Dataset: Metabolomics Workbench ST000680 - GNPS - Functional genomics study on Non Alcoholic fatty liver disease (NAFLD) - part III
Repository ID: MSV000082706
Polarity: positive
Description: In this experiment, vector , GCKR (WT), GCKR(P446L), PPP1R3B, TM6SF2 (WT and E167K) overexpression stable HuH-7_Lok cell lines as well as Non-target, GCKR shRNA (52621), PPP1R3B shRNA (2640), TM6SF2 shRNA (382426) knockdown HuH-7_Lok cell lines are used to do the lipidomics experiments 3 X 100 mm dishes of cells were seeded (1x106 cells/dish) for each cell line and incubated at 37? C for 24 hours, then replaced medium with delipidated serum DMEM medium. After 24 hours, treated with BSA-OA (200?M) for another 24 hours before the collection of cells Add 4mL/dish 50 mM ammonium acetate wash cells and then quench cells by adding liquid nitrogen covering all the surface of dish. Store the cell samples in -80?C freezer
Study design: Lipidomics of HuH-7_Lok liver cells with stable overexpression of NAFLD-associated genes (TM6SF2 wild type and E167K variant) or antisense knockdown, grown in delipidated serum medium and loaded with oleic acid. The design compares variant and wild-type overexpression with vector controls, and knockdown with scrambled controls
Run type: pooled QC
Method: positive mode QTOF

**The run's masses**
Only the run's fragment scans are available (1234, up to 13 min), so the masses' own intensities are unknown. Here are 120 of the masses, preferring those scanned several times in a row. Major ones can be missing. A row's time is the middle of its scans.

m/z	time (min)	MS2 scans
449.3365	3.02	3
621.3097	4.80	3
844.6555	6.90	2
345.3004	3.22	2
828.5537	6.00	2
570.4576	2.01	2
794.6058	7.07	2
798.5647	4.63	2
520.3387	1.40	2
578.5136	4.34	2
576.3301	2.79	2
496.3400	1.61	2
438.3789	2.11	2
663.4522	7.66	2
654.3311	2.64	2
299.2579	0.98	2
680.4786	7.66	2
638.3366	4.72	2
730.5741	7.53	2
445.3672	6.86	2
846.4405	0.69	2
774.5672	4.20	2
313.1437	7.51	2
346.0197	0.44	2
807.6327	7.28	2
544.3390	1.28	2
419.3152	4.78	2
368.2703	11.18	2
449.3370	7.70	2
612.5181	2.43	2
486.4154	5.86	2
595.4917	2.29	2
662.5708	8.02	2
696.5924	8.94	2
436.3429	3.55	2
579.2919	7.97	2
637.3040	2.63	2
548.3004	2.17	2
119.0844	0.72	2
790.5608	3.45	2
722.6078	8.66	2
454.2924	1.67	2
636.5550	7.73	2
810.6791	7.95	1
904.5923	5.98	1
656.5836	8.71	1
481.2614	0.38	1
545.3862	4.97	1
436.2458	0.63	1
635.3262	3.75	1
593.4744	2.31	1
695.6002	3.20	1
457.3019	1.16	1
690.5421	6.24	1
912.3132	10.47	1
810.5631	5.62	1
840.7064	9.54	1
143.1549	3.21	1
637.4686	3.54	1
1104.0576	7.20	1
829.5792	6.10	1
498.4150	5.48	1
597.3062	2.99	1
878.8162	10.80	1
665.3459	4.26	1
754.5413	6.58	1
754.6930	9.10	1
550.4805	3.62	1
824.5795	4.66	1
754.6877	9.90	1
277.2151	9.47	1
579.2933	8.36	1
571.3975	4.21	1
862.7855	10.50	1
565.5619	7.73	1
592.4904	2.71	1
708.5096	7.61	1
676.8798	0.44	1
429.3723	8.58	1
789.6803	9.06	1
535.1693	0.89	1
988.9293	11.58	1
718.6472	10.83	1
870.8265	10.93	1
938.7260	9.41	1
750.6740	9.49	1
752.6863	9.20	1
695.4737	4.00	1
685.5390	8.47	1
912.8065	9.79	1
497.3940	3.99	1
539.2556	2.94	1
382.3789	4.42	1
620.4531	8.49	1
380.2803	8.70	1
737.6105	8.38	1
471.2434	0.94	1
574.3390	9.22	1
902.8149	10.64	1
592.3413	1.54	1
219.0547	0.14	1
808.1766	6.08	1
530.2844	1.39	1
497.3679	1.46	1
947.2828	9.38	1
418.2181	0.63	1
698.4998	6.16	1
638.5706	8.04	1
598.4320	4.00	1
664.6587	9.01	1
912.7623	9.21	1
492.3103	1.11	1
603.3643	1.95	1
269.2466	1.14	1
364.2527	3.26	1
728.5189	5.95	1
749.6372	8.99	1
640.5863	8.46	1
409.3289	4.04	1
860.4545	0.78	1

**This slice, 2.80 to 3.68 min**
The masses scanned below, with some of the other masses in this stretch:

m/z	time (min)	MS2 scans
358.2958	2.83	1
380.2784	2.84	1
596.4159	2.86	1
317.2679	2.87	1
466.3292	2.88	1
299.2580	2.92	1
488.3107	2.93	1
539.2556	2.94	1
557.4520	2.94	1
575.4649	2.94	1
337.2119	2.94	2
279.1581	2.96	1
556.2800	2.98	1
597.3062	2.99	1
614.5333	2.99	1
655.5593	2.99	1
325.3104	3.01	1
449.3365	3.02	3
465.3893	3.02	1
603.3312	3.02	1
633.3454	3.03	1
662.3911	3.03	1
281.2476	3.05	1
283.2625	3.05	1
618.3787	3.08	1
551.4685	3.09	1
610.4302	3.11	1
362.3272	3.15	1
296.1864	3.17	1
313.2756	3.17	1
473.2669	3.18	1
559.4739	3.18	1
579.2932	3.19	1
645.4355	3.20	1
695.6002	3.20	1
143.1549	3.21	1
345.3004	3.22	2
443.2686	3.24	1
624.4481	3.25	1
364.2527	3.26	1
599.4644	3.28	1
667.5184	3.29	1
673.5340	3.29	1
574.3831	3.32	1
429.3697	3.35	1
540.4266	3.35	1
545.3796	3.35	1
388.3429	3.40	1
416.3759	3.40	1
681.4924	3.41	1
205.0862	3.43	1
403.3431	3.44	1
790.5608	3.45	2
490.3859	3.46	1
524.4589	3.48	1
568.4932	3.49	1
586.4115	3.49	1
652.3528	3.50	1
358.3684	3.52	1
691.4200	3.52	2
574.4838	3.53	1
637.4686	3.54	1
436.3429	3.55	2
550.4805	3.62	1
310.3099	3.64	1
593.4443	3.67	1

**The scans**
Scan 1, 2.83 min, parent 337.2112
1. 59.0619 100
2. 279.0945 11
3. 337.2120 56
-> Best ion formula, uncertain: C18H29N2O4+. Much of the strong signal is not assigned to this ion.

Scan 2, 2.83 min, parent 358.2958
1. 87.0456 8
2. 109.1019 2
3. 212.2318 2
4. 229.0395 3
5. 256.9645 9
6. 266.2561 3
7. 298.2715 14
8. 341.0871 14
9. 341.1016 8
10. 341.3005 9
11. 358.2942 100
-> Best ion formula, uncertain: C20H40NO4+. This spectrum alone may not be enough to confirm it.

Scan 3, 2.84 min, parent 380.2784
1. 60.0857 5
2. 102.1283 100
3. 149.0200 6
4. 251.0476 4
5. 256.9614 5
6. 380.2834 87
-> Small ions: 102.1283 C6H16N+. Formula candidates: C22H38NO4+, score 0.34.

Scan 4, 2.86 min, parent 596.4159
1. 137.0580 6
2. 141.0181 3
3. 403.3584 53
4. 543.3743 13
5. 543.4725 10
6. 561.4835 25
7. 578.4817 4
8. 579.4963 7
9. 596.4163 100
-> Ion formula C33H58NO8+; adduct and structure open.
Peak assignments: 596.4163 C33H58NO8+ (precursor) | 543.3743 C29H53NO8+• | 403.3584 C27H47O2+ | 141.0181 C6H5O4+

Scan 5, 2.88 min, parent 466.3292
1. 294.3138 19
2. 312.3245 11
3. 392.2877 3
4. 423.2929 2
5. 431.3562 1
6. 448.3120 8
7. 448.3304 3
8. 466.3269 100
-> Likely the lipid LPE O-18:1 (C23H48NO6P, [M+H]+). A better scan would help confirm this.
Peak assignments: 466.3269 C23H49NO6P+ (precursor) | 312.3245 C20H42NO+ | 294.3138 C20H40N+

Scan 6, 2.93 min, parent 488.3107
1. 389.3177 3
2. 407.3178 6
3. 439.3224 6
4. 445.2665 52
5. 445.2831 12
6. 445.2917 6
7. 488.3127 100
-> Comes out with scan 5, and together they fit one molecule, C23H48NO6P, as [M+H]+ there and [M+Na]+ here. A weak lead: LPE O-18:1, C23H48NO6P, [M+Na]+.
Peak assignments: 488.3127 C23H48NNaO6P+ (precursor) | 445.2665 C21H43NaO6P+ (loss of C2H5N) | 389.3177 C22H46O3P+ (loss of CH2NNaO3)

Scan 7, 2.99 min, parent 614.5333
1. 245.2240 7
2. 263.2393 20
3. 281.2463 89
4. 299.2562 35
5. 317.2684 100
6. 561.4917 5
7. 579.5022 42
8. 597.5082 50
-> Ion C36H72NO6+, likely [M+NH4]+ of C36H68O6; structure open.
Peak assignments: 597.5082 C36H69O6+ (loss of NH3) | 317.2684 C18H37O4+ | 299.2562 C18H35O3+ | 281.2463 C18H33O2+

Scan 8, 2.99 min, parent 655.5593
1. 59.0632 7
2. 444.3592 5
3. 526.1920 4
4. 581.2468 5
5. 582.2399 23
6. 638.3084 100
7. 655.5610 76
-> Best ion formula, uncertain: C38H75N2O6+. This ion alone may not settle the call.

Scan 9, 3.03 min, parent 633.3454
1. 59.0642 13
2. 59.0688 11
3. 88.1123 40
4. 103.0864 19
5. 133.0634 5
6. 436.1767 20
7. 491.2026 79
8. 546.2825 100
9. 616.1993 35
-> Small ions: 103.0864 C4H11N2O+, 88.1123 C5H14N+.

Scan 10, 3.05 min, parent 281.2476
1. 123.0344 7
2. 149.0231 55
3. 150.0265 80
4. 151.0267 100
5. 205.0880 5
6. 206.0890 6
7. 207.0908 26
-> Best ion formula, uncertain: C18H33O2+. Possibly formed in the source. Much of the strong signal is not assigned to this ion.

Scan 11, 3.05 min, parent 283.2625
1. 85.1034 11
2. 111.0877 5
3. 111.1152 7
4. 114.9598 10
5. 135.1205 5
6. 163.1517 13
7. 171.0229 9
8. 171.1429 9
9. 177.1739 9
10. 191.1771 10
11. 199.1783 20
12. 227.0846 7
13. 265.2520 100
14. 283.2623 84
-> Ion formula C18H35O2+; adduct and structure open. Possibly formed in the source.
Peak assignments: 283.2623 C18H35O2+ (precursor) | 265.2520 C18H33O+ (loss of H2O)

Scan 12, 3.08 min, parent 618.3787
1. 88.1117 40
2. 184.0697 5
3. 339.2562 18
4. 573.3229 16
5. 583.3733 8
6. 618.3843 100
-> Mass differences fit C2H7N to 573.3229. Small ions: 88.1117 C5H14N+.

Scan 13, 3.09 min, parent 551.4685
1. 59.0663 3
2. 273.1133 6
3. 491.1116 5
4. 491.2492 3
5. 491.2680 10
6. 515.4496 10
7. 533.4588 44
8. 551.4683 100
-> Mass differences fit H2O to 533.4588. Formula candidates: C35H59N4O+, score 0.09.

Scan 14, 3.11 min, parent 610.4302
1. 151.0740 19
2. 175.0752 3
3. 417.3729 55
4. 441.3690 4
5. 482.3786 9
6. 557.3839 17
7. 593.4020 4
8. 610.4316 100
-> Ion C34H60NO8+, likely [M+NH4]+ of C34H56O8; structure open.
Peak assignments: 610.4316 C34H60NO8+ (precursor) | 593.4020 C34H57O8+ (loss of NH3) | 557.3839 C34H53O6+ (loss of 2 H2O + NH3) | 417.3729 C28H49O2+ | 175.0752 C11H11O2+
Chance of each structure for C34H56O8 [M+NH4]+: 0.19 Cc1c(OC2OC(C(=O)O)C(O)C(O)C2O)cc2c(c1C)OC(C)(CCCC(C)CCCC(C)CCCC(C)C)CC2 (in silico) | 0.81 not listed

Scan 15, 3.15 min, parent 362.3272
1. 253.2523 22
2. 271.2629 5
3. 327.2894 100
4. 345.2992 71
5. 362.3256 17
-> Likely the lipid MG 17:0 (C20H40O4, [M+NH4]+).
Peak assignments: 362.3256 C20H44NO4+ (precursor) | 345.2992 C20H41O4+ (loss of NH3) | 327.2894 C20H39O3+ (loss of H2O + NH3) | 271.2629 C17H35O2+ (loss of C3H9NO2) | 253.2523 C17H33O+

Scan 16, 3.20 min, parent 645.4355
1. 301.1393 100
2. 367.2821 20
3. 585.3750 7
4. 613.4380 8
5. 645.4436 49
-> Formula candidates: C36H62NaO8+, score 0.10.

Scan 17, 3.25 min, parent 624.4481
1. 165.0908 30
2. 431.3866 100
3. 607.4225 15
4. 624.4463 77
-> Ion C35H62NO8+, likely [M+NH4]+ of C35H58O8; structure open.
Peak assignments: 624.4463 C35H62NO8+ (precursor) | 607.4225 C35H59O8+ (loss of NH3) | 431.3866 C29H51O2+ | 165.0908 C10H13O2+
Chance of each structure for C35H58O8 [M+NH4]+: 0.23 Cc1c(C)c2c(c(C)c1OC1OC(C(=O)O)C(O)C(O)C1O)CCC(C)(CCCC(C)CCCC(C)CCCC(C)C)O2 (in silico) | 0.77 not listed

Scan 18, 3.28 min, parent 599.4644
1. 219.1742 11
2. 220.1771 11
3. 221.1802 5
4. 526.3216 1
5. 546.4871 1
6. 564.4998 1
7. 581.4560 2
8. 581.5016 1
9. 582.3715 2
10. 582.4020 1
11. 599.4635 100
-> Best ion formula, uncertain: C36H64NaO5+. This ion alone may not settle the call.

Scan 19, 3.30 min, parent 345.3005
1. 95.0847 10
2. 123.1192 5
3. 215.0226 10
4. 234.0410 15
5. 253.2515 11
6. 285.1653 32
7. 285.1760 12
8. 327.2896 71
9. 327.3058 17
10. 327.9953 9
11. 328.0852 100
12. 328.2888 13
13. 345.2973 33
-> Elutes with scan 15, and the two masses fit one molecule, C20H40O4, as [M+NH4]+ there and [M+H]+ here. That would make the ion C20H41O4+.

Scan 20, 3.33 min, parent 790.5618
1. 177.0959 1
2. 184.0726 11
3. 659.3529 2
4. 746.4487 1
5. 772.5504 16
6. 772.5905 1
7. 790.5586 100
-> Best ion formula, uncertain: C42H81NO10P+.
Peak assignments: 790.5586 C42H81NO10P+ (precursor) | 772.5504 C42H79NO9P+ (loss of H2O) | 184.0726 C5H15NO4P+

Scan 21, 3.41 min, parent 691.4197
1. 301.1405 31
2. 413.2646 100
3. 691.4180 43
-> Best ion formula, uncertain: C40H60NaO8+.
Peak assignments: 691.4180 C40H60NaO8+ (precursor) | 413.2646 C24H38NaO4+ | 301.1405 C16H22NaO4+

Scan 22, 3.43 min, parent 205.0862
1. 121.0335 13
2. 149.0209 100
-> Ion formula C12H13O3+; adduct and structure open. Much of the strong signal is not assigned to this ion.

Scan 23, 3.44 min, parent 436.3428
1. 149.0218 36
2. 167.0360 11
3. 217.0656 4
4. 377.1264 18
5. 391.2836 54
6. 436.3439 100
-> Best ion formula, uncertain: C26H46NO4+. A better scan would help confirm this.

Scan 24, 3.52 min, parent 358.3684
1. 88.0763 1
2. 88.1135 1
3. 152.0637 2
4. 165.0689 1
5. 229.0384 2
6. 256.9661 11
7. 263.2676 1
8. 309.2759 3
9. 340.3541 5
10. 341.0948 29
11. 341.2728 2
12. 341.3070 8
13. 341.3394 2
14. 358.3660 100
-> Best ion formula, uncertain: C22H48NO2+.

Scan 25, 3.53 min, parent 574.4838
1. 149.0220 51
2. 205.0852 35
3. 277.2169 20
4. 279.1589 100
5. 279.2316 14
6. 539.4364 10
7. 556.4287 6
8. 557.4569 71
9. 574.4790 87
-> Best ion formula, uncertain: C36H64NO4+.
Peak assignments: 574.4790 C36H64NO4+ (precursor) | 557.4569 C36H61O4+ (loss of NH3) | 279.2316 C18H31O2+ | 279.1589 C16H23O4+ | 277.2169 C18H29O2+ | 205.0852 C12H13O3+

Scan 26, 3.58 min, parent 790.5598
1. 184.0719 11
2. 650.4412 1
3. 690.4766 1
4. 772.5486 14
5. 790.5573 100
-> Best ion formula, uncertain: C42H81NO10P+.
Peak assignments: 790.5573 C42H81NO10P+ (precursor) | 772.5486 C42H79NO9P+ (loss of H2O) | 650.4412 C33H65NO9P+

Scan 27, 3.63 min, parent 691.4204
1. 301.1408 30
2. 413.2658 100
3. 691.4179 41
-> Best ion formula, uncertain: C40H60NaO8+.
Peak assignments: 691.4179 C40H60NaO8+ (precursor) | 301.1408 C16H22NaO4+

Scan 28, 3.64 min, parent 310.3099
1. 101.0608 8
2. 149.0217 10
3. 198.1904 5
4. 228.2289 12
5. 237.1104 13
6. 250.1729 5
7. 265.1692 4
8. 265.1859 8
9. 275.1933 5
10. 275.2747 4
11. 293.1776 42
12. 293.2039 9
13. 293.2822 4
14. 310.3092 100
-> Best ion formula, uncertain: C20H40NO+. This spectrum alone may not be enough to confirm it.

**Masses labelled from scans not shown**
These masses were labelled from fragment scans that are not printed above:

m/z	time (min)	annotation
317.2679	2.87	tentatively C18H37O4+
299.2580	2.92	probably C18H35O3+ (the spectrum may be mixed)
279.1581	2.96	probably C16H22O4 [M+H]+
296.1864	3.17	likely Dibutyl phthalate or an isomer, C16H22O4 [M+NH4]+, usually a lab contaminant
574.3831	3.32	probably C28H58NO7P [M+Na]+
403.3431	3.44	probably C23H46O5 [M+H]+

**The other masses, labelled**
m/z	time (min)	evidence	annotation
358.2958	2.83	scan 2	tentatively C20H40NO4+
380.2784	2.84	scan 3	unassigned
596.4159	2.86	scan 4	C33H58NO8+
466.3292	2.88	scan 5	likely LPE O-18:1, C23H48NO6P [M+H]+
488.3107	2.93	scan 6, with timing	probably [M+Na]+ of the molecule that gives 466.3292 (likely LPE O-18:1)
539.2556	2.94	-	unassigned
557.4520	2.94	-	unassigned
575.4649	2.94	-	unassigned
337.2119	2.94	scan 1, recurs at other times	tentatively C18H29N2O4+ (the spectrum may be mixed) (perhaps background, or a peak's tail)
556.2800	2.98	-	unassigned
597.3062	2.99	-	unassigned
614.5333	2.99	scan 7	probably C36H68O6 [M+NH4]+
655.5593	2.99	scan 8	tentatively C38H75N2O6+
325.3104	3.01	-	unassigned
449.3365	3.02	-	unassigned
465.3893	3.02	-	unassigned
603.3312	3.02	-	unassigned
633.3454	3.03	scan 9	unassigned
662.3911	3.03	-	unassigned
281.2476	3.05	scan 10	tentatively C18H33O2+ (the spectrum may be mixed)
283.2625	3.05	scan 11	C18H35O2+
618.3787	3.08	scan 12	unassigned
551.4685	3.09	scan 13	unassigned
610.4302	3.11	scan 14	probably C34H56O8 [M+NH4]+
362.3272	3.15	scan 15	likely MG 17:0, C20H40O4 [M+NH4]+
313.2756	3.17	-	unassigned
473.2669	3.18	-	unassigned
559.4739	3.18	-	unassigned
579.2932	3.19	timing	probably [2M+Na]+ of the molecule that gives 296.1864 (likely Dibutyl phthalate or an isomer), usually a lab contaminant
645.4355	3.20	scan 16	unassigned
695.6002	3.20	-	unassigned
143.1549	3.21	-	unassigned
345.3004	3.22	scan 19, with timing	probably [M+H]+ of the molecule that gives 362.3272 (likely MG 17:0)
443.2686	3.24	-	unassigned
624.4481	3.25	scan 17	probably C35H58O8 [M+NH4]+
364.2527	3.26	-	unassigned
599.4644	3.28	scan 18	tentatively C36H64NaO5+
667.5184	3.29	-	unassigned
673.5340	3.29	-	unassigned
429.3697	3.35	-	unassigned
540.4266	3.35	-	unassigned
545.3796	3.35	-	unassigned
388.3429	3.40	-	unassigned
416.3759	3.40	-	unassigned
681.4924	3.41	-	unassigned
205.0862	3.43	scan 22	probably C12H13O3+ (the spectrum may be mixed)
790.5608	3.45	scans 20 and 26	tentatively C42H81NO10P+
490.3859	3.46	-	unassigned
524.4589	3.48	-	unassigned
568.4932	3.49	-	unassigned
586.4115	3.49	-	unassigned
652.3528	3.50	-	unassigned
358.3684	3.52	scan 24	tentatively C22H48NO2+
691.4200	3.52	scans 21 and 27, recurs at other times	tentatively C40H60NaO8+ (perhaps background, or a peak's tail)
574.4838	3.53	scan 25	tentatively C36H64NO4+
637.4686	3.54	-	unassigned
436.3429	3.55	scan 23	tentatively C26H46NO4+
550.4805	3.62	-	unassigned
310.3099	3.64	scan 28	tentatively C20H40NO+
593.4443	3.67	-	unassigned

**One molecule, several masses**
- At 2.88 min, 2 masses probably come from one molecule, likely LPE O-18:1 (C23H48NO6P): 466.3292 [M+H]+ and 488.3107 [M+Na]+.
- At 3.15 min, 2 masses probably come from one molecule, likely MG 17:0 (C20H40O4): 362.3272 [M+NH4]+ and 345.3004 [M+H]+.
- At 3.17 min, 2 masses probably come from one molecule, likely Dibutyl phthalate or an isomer (C16H22O4), usually a lab contaminant: 296.1864 [M+NH4]+ and 579.2932 [2M+Na]+.